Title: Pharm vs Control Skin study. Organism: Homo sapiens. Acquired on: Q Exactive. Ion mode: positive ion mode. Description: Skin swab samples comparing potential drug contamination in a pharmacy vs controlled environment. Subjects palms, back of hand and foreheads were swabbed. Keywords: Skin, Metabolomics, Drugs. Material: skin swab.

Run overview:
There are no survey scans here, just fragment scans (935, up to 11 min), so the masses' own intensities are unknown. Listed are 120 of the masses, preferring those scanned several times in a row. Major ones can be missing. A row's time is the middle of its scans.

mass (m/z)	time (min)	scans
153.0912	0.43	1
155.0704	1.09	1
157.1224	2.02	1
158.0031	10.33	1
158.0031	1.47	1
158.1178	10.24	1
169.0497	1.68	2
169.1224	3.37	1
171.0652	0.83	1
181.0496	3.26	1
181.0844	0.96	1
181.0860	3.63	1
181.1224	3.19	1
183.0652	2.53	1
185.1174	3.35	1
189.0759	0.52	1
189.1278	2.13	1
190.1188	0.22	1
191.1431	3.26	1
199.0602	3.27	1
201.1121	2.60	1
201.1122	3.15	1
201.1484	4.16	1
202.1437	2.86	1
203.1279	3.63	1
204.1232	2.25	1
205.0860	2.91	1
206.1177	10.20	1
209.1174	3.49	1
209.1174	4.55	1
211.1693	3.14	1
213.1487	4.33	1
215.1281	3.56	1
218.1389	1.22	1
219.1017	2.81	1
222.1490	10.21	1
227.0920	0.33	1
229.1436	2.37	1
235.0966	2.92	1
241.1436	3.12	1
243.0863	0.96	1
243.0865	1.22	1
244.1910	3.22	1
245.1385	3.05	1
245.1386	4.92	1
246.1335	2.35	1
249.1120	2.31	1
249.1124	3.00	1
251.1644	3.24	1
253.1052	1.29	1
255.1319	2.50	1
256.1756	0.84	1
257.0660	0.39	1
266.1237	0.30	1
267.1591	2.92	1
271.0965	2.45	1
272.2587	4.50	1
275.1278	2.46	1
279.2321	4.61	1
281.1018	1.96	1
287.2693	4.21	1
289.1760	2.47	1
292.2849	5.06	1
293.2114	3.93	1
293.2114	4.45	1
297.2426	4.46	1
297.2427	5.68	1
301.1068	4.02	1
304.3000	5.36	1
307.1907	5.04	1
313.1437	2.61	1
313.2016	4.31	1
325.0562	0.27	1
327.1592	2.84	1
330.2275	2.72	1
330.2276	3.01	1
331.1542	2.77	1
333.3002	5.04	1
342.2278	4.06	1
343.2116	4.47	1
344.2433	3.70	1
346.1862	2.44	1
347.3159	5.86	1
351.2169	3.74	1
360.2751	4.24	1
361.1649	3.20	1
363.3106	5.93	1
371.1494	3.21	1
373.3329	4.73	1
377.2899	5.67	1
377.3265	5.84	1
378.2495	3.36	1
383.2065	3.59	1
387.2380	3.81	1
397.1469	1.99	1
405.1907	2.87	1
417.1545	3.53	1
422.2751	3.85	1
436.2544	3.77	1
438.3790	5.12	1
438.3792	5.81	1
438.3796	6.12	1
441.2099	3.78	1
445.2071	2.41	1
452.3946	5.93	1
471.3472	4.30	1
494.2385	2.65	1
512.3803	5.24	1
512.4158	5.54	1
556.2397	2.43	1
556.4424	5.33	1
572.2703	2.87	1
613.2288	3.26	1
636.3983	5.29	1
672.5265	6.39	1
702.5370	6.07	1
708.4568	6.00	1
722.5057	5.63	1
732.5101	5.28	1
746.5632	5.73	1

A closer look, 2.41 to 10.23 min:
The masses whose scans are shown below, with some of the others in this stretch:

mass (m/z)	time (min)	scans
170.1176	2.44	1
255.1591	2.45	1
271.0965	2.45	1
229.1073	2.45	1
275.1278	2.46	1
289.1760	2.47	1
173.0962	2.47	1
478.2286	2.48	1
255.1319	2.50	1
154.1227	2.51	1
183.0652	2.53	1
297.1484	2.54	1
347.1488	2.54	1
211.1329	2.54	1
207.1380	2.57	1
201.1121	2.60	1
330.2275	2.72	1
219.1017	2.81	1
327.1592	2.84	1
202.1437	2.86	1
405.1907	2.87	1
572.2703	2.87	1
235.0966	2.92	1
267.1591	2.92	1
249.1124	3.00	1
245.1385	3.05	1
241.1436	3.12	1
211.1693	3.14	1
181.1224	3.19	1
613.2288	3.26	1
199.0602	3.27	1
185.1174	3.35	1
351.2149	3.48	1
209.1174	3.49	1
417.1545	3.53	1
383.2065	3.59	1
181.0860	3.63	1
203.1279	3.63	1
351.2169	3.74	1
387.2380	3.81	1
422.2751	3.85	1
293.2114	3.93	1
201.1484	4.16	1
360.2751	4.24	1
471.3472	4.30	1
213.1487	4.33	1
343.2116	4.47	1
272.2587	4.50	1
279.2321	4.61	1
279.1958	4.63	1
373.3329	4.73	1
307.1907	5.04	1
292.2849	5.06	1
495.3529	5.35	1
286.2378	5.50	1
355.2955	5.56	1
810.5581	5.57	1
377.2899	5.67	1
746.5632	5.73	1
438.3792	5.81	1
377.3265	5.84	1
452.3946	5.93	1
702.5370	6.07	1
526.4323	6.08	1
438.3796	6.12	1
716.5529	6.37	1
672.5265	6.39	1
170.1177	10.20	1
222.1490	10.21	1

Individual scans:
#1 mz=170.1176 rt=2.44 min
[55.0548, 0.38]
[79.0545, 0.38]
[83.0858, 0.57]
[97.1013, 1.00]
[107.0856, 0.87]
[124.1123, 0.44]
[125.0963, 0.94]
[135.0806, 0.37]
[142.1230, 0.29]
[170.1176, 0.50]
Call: The ion is C9H16NO2+.
Peak formulas, by exact mass:
55.0548 = C4H7+
79.0545 = C6H7+ loss of C3H9NO2
83.0858 = C6H11+ loss of C3H5NO2
97.1013 = C7H13+ loss of C2H3NO2
107.0856 = C8H11+ loss of CH5NO2
124.1123 = C8H14N+ loss of CH2O2
125.0963 = C8H13O+ loss of CH3NO
135.0806 = C9H11O+ loss of H2O + NH3
142.1230 = C8H16NO+ loss of CO
170.1176 = precursor
Ranked candidates for C9H17NO3 [M+H-H2O]+:
9-amino-9-oxononanoic acid, NC(=O)CCCCCCCC(=O)O (10%)
none of these (90%)

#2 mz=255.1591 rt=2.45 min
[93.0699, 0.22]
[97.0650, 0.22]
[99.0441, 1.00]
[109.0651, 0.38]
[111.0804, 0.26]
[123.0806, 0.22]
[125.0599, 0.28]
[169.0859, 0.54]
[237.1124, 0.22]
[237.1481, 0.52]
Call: The ion is C14H23O4+.
Peak formulas, by exact mass:
93.0699 = C7H9+
97.0650 = C6H9O+
99.0441 = C5H7O2+
109.0651 = C7H9O+
111.0804 = C7H11O+
123.0806 = C8H11O+
125.0599 = C7H9O2+
169.0859 = C9H13O3+ loss of C5H10O
237.1481 = C14H21O3+ loss of H2O

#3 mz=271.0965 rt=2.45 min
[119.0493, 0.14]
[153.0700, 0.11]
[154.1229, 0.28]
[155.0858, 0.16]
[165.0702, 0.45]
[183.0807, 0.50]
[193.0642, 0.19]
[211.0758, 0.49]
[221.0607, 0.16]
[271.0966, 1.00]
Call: Ion C16H15O4+, likely [M+H]+ of C16H14O4; structure open. Likely class: Stilbenes.
Peak formulas, by exact mass:
119.0493 = C8H7O+
153.0700 = C12H9+
155.0858 = C12H11+
165.0702 = C13H9+
183.0807 = C13H11O+ loss of C3H4O3
193.0642 = C14H9O+ loss of C2H6O3
211.0758 = C14H11O2+ loss of C2H4O2
221.0607 = C15H9O2+
271.0966 = precursor
Ranked candidates for C16H14O4 [M+H]+:
COc1cc(C=Cc2ccc(O)c(C=O)c2)ccc1O (12%)
COc1cc(C=Cc2ccc(O)cc2)cc(C=O)c1O (in silico) (5%)
none of these (83%)

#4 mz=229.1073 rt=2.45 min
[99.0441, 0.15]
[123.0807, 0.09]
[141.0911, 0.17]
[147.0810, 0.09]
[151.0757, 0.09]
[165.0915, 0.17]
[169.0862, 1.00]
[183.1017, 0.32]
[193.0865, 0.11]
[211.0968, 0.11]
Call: Ion C11H17O5+, likely [M+H]+ of C11H16O5; structure open.
Peak formulas, by exact mass:
99.0441 = C5H7O2+
123.0807 = C8H11O+
141.0911 = C8H13O2+ loss of C3H4O3
147.0810 = C10H11O+
151.0757 = C9H11O2+ loss of C2H6O3
165.0915 = C10H13O2+ loss of CH2O2 + H2O
169.0862 = C9H13O3+ loss of C2H4O2
183.1017 = C10H15O3+ loss of CH2O2
193.0865 = C11H13O3+ loss of 2 H2O
211.0968 = C11H15O4+ loss of H2O

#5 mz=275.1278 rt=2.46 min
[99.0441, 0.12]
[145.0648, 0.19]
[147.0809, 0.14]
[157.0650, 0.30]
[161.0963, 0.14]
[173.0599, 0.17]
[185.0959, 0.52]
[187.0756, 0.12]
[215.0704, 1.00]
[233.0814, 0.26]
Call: The ion is C16H19O4+.
Peak formulas, by exact mass:
99.0441 = C5H7O2+
145.0648 = C10H9O+
147.0809 = C10H11O+
157.0650 = C11H9O+
161.0963 = C11H13O+
173.0599 = C11H9O2+
185.0959 = C13H13O+ loss of C3H6O3
187.0756 = C12H11O2+ loss of C4H8O2
215.0704 = C13H11O3+ loss of C3H8O
233.0814 = C13H13O4+ loss of C3H6

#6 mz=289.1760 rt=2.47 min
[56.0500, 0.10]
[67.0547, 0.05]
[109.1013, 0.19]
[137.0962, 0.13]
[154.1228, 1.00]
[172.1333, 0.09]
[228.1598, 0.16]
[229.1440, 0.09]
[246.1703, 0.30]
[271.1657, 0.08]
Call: Ion C13H25N2O5+, likely [M+H]+ of C13H24N2O5; structure open.
Peak formulas, by exact mass:
56.0500 = C3H6N+
67.0547 = C5H7+
109.1013 = C8H13+
137.0962 = C9H13O+
154.1228 = C9H16NO+
172.1333 = C9H18NO2+
228.1598 = C12H22NO3+ loss of CH3NO2
229.1440 = C12H21O4+ loss of CH4N2O
246.1703 = C12H24NO4+ loss of HNCO
271.1657 = C13H23N2O4+ loss of H2O

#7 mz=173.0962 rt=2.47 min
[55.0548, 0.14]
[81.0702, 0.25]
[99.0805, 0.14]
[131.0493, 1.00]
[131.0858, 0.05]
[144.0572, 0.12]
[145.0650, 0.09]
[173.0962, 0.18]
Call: Ion formula probably C12H13O+.
Peak formulas, by exact mass:
55.0548 = C4H7+
81.0702 = C6H9+ loss of C6H4O
131.0493 = C9H7O+ loss of C3H6
131.0858 = C10H11+ loss of C2H2O
144.0572 = C10H8O+•
145.0650 = C10H9O+ loss of C2H4
173.0962 = precursor

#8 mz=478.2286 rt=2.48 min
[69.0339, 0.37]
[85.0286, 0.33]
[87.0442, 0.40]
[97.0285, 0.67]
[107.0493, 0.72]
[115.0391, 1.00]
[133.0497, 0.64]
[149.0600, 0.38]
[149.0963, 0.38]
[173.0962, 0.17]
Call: C21H32O11, [M+NH4]+, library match (level 2). SMILES CC(CCc1ccc(O)cc1)OC1OC(COC2OCC(O)(CO)C2O)C(O)C(O)C1O Isomers are not excluded. Compound class: Lipids and lipid-like molecules > Fatty Acyls.
Peak formulas, by exact mass:
69.0339 = C4H5O+
85.0286 = C4H5O2+
87.0442 = C4H7O2+
97.0285 = C5H5O2+
107.0493 = C7H7O+
115.0391 = C5H7O3+
133.0497 = C5H9O4+
149.0600 = C9H9O2+
149.0963 = C10H13O+
173.0962 = C12H13O+

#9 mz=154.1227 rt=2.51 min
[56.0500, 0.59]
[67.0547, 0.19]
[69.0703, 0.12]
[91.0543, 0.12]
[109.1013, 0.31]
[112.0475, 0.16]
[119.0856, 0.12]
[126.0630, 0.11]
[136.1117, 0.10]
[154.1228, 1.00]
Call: The ion is C9H16NO+.
Peak formulas, by exact mass:
56.0500 = C3H6N+ loss of C6H10O
67.0547 = C5H7+ loss of C4H9NO
69.0703 = C5H9+ loss of C4H7NO
91.0543 = C7H7+
109.1013 = C8H13+ loss of CH3NO
119.0856 = C9H11+ loss of H2O + NH3
136.1117 = C9H14N+ loss of H2O
154.1228 = precursor
Ranked candidates for C9H17NO2 [M+H-H2O]+:
gabapentin, NCC1(CC(=O)O)CCCCC1 (10%)
9-iminononanoic acid, N=CCCCCCCCC(=O)O (4%)
none of these (86%)

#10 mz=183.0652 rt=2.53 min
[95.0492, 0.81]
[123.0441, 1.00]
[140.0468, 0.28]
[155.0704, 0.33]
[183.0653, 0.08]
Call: Putatively Syringaldehyde (C9H10O4, [M+H]+): c1(O)c(OC)cc(C=O)cc1OC. Compound class: Benzenoids > Phenols.
Peak formulas, by exact mass:
95.0492 = C6H7O+ loss of C3H4O3
123.0441 = C7H7O2+ loss of C2H4O2
140.0468 = C7H8O3+•
155.0704 = C8H11O3+ loss of CO
183.0653 = precursor

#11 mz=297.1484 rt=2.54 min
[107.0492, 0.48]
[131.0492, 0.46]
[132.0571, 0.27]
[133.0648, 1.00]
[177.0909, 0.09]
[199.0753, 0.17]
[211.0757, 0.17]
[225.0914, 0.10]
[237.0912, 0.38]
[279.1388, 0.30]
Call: The ion is C19H21O3+.
Peak formulas, by exact mass:
107.0492 = C7H7O+
131.0492 = C9H7O+
132.0571 = C9H8O+•
133.0648 = C9H9O+
177.0909 = C11H13O2+
199.0753 = C13H11O2+ loss of C6H10O
211.0757 = C14H11O2+ loss of C5H10O
225.0914 = C15H13O2+ loss of C4H8O
237.0912 = C16H13O2+ loss of C3H8O
279.1388 = C19H19O2+ loss of H2O

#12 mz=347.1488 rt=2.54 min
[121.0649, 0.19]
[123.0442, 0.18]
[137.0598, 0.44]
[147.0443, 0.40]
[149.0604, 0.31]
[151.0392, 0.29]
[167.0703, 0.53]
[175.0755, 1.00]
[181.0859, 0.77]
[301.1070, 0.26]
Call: Ion C19H23O6+, likely [M+H]+ of C19H22O6; structure open.
Peak formulas, by exact mass:
121.0649 = C8H9O+
123.0442 = C7H7O2+
137.0598 = C8H9O2+
147.0443 = C9H7O2+
149.0604 = C9H9O2+
151.0392 = C8H7O3+
167.0703 = C9H11O3+
175.0755 = C11H11O2+
181.0859 = C10H13O3+
301.1070 = C17H17O5+ loss of C2H6O

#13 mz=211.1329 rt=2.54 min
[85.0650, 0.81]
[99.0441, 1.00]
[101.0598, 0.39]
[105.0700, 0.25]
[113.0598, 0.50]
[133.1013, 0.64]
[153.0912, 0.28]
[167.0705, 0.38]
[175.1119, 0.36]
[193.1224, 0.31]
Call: The ion is C12H19O3+.
Peak formulas, by exact mass:
85.0650 = C5H9O+
99.0441 = C5H7O2+
101.0598 = C5H9O2+
105.0700 = C8H9+
113.0598 = C6H9O2+ loss of C6H10O
133.1013 = C10H13+ loss of C2H6O3
153.0912 = C9H13O2+ loss of C3H6O
167.0705 = C9H11O3+ loss of C3H8
175.1119 = C12H15O+ loss of 2 H2O
193.1224 = C12H17O2+ loss of H2O

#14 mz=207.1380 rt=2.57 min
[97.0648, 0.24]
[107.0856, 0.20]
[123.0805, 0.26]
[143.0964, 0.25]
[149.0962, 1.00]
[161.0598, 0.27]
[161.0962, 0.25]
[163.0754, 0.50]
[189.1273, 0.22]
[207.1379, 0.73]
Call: The ion is C13H19O2+.
Peak formulas, by exact mass:
97.0648 = C6H9O+
107.0856 = C8H11+
123.0805 = C8H11O+ loss of C5H8O
149.0962 = C10H13O+ loss of C3H6O
161.0962 = C11H13O+ loss of C2H6O
163.0754 = C10H11O2+ loss of C3H8
189.1273 = C13H17O+ loss of H2O
207.1379 = precursor

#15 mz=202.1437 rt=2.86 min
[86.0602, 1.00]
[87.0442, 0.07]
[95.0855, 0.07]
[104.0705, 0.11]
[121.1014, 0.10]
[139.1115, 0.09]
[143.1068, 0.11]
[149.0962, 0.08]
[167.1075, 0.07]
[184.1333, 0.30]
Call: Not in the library, but it fragments like Val-C6:0 (CCCCCC(=O)NC(C(=O)O)C(C)C) offset by -14.0157 = -CH2. Ion C10H20NO3+, neutral C10H19NO3. Probably one CH2 fewer (demethylated form or lower homolog); the site is not known. Treat the relationship as a lead only.
Peak formulas, by exact mass:
86.0602 = C4H8NO+
87.0442 = C4H7O2+
95.0855 = C7H11+
104.0705 = C4H10NO2+ loss of C6H10O
121.1014 = C9H13+
139.1115 = C9H15O+ loss of CH5NO2
149.0962 = C10H13O+ loss of 2 H2O + NH3
167.1075 = C10H15O2+ loss of H2O + NH3
184.1333 = C10H18NO2+ loss of H2O

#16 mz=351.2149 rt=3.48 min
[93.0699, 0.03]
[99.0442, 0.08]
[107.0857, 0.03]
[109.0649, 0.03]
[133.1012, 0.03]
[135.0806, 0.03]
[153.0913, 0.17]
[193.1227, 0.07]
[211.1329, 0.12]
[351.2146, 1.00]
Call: Ion formula probably C18H32NaO5+. This ion alone may not settle the call.
Peak formulas, by exact mass:
93.0699 = C7H9+
99.0442 = C5H7O2+
107.0857 = C8H11+
109.0649 = C7H9O+
133.1012 = C10H13+
135.0806 = C9H11O+
153.0913 = C9H13O2+
193.1227 = C12H17O2+
211.1329 = C12H19O3+
351.2146 = precursor

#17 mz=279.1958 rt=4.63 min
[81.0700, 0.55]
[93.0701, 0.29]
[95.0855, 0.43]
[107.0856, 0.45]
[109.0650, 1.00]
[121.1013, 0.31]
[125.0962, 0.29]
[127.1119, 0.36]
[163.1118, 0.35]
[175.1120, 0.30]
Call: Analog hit: FA 18:3;O2 | [M+H-H2O]+ | delta -14.0157 | -CH2. That gives C17H27O3+. The scaffold is a hypothesis.
Peak formulas, by exact mass:
81.0700 = C6H9+
93.0701 = C7H9+
95.0855 = C7H11+
107.0856 = C8H11+
109.0650 = C7H9O+
121.1013 = C9H13+
125.0962 = C8H13O+
163.1118 = C11H15O+

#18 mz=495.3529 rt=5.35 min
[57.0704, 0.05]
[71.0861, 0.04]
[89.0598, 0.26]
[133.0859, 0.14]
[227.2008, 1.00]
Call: Ion formula probably C25H51O9+.
Peak formulas, by exact mass:
57.0704 = C4H9+
71.0861 = C5H11+
89.0598 = C4H9O2+
133.0859 = C6H13O3+
227.2008 = C14H27O2+

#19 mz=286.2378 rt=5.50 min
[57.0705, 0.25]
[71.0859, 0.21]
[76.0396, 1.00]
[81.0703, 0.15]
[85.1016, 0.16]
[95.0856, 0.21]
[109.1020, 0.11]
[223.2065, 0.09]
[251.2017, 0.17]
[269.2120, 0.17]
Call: The ion is C16H32NO3+. Likely class: Carboxylic acids and derivatives.
Peak formulas, by exact mass:
57.0705 = C4H9+
71.0859 = C5H11+
76.0396 = C2H6NO2+
81.0703 = C6H9+
85.1016 = C6H13+
95.0856 = C7H11+
109.1020 = C8H13+
223.2065 = C15H27O+ loss of CH5NO2
251.2017 = C16H27O2+ loss of H2O + NH3
269.2120 = C16H29O3+ loss of NH3

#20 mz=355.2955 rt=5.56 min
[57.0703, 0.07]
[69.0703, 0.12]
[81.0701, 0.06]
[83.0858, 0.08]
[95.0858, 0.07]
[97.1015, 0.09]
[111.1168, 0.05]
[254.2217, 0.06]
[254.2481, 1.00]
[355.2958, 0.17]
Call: Ion C20H39N2O3+, likely [M+H]+ of C20H38N2O3; structure open.
Peak formulas, by exact mass:
57.0703 = C4H9+
69.0703 = C5H9+
81.0701 = C6H9+
83.0858 = C6H11+
95.0858 = C7H11+
97.1015 = C7H13+
111.1168 = C8H15+
254.2481 = C16H32NO+
355.2958 = precursor

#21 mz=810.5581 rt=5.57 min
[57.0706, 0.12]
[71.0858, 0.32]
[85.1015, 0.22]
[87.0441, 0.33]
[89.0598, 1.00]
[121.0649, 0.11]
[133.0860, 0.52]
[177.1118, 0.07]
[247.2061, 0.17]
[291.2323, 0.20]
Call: Ion C41H80NO14+, likely [M+NH4]+ of C41H76O14; structure open. Likely class: Phenol ethers.
Peak formulas, by exact mass:
57.0706 = C4H9+
71.0858 = C5H11+
85.1015 = C6H13+
87.0441 = C4H7O2+
89.0598 = C4H9O2+
121.0649 = C8H9O+
133.0860 = C6H13O3+
177.1118 = C8H17O4+
247.2061 = C17H27O+
291.2323 = C19H31O2+
Ranked candidates for C41H76O14 [M+NH4]+:
CCCCCCCCCc1ccc(OCCOCCOCCOCCOCCOCCOCCOCCOCCOCCOCCOCCOCCO)cc1 (46%)
CCCCCCC(C)(C)c1ccc(OCCOCCOCCOCCOCCOCCOCCOCCOCCOCCOCCOCCOCCO)cc1 (7%)
CCC(C)CCC(CC)c1ccc(OCCOCCOCCOCCOCCOCCOCCOCCOCCOCCOCCOCCOCCO)cc1 (5%)
CCCCCC(C)(CC)c1ccc(OCCOCCOCCOCCOCCOCCOCCOCCOCCOCCOCCOCCOCCO)cc1 (4%)
none of these (38%)

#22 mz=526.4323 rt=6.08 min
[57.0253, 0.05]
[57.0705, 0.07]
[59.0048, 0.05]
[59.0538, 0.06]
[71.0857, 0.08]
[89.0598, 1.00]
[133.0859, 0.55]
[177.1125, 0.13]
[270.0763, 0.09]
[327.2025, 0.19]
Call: Ion C27H60NO8+, likely [M+NH4]+ of C27H56O8; structure open. Likely class: Organooxygen compounds.
Peak formulas, by exact mass:
57.0705 = C4H9+
71.0857 = C5H11+
327.2025 = C14H31O8+
Ranked candidates for C27H56O8 [M+NH4]+:
CCCCCCCCCCCCCOCCOCCOCCOCCOCCOCCOCCO (19%)
CCCCCCCCCCCC(C)OCCOCCOCCOCCOCCOCCOCCO (in silico) (10%)
none of these (71%)

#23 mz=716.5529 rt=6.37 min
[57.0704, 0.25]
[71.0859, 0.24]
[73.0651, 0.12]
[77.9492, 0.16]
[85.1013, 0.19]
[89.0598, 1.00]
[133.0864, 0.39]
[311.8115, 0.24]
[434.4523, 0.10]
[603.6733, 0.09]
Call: Ion C36H78NO12+, likely [M+NH4]+ of C36H74O12; structure open. Likely class: Organooxygen compounds.
Peak formulas, by exact mass:
57.0704 = C4H9+
71.0859 = C5H11+
73.0651 = C4H9O+
85.1013 = C6H13+
89.0598 = C4H9O2+
133.0864 = C6H13O3+
Ranked candidates for C36H74O12 [M+NH4]+:
CCCCCCCCCCCCCCOCCOCCOCCOCCOCCOCCOCCOCCOCCOCCOCCO (50%)
none of these (50%)

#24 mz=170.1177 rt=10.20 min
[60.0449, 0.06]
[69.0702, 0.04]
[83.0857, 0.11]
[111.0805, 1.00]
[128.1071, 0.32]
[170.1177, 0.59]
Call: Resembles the [M+H]+ spectrum of Bemegride (CCC1(C)CC(=O)NC(=O)C1, m/z 156.1019); the precursor differs by +CH2. That gives C9H15NO2 ([M+H]+). The scaffold is a hypothesis.
Peak formulas, by exact mass:
69.0702 = C5H9+
83.0857 = C6H11+ loss of C3H5NO2
111.0805 = C7H11O+ loss of C2H5NO
128.1071 = C7H14NO+ loss of C2H2O
170.1177 = precursor

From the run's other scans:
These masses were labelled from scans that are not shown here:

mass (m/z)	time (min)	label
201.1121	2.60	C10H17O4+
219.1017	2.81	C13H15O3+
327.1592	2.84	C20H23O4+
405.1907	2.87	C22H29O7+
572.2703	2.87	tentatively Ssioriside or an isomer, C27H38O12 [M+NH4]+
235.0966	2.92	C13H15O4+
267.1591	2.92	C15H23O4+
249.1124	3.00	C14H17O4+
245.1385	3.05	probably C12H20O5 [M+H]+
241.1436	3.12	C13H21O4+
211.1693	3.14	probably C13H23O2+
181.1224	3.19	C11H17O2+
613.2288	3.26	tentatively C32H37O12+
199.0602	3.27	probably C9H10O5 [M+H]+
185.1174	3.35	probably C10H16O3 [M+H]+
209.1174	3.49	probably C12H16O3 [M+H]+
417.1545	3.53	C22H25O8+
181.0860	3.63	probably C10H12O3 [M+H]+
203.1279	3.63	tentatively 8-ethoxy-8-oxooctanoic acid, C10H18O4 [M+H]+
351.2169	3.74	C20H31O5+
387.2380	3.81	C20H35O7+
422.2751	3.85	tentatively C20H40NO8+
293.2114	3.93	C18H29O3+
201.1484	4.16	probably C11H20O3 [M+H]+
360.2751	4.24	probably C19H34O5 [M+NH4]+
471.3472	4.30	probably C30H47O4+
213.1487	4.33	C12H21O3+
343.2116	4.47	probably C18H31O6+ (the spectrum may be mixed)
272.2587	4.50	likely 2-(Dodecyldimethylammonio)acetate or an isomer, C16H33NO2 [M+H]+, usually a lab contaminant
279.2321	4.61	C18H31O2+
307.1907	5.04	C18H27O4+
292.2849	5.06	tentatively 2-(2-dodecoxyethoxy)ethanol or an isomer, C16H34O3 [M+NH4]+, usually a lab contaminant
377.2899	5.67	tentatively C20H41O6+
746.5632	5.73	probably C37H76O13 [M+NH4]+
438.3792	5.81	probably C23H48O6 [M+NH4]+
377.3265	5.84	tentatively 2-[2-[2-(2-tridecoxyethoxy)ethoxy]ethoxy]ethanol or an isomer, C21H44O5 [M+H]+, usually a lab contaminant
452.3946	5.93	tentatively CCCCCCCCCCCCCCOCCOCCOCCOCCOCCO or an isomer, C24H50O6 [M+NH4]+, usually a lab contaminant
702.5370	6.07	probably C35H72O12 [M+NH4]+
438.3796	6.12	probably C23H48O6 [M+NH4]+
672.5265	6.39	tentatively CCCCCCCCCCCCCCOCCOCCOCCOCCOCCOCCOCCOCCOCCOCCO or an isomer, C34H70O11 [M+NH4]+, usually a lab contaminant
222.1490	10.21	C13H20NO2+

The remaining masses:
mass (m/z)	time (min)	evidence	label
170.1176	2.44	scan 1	C9H16NO2+
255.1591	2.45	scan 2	C14H23O4+
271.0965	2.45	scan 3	probably C16H14O4 [M+H]+
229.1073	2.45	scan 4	probably C11H16O5 [M+H]+
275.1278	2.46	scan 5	C16H19O4+
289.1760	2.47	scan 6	probably C13H24N2O5 [M+H]+
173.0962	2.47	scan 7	tentatively C12H13O+
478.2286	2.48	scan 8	putatively CC(CCc1ccc(O)cc1)OC1OC(COC2OCC(O)(CO)C2O)C(O)C(O)C1O or an isomer, C21H32O11 [M+NH4]+
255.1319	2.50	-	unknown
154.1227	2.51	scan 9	C9H16NO+
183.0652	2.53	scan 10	putatively Syringaldehyde, C9H10O4 [M+H]+
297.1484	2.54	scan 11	C19H21O3+
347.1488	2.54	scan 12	probably C19H22O6 [M+H]+
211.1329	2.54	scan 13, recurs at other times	C12H19O3+ (perhaps background, or a peak's tail)
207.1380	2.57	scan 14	C13H19O2+
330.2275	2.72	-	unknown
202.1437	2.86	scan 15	C10H20NO3+
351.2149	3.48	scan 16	tentatively C18H32NaO5+
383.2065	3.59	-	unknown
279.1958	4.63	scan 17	C17H27O3+
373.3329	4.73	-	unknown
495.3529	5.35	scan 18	tentatively C25H51O9+
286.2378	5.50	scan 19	C16H32NO3+
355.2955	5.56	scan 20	probably C20H38N2O3 [M+H]+
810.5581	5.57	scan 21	probably C41H76O14 [M+NH4]+, in a PEG-type series, so probably a contaminant
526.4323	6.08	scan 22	probably C27H56O8 [M+NH4]+
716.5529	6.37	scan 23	probably C36H74O12 [M+NH4]+, in a PEG-type series, so probably a contaminant
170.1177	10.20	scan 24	probably C9H15NO2 [M+H]+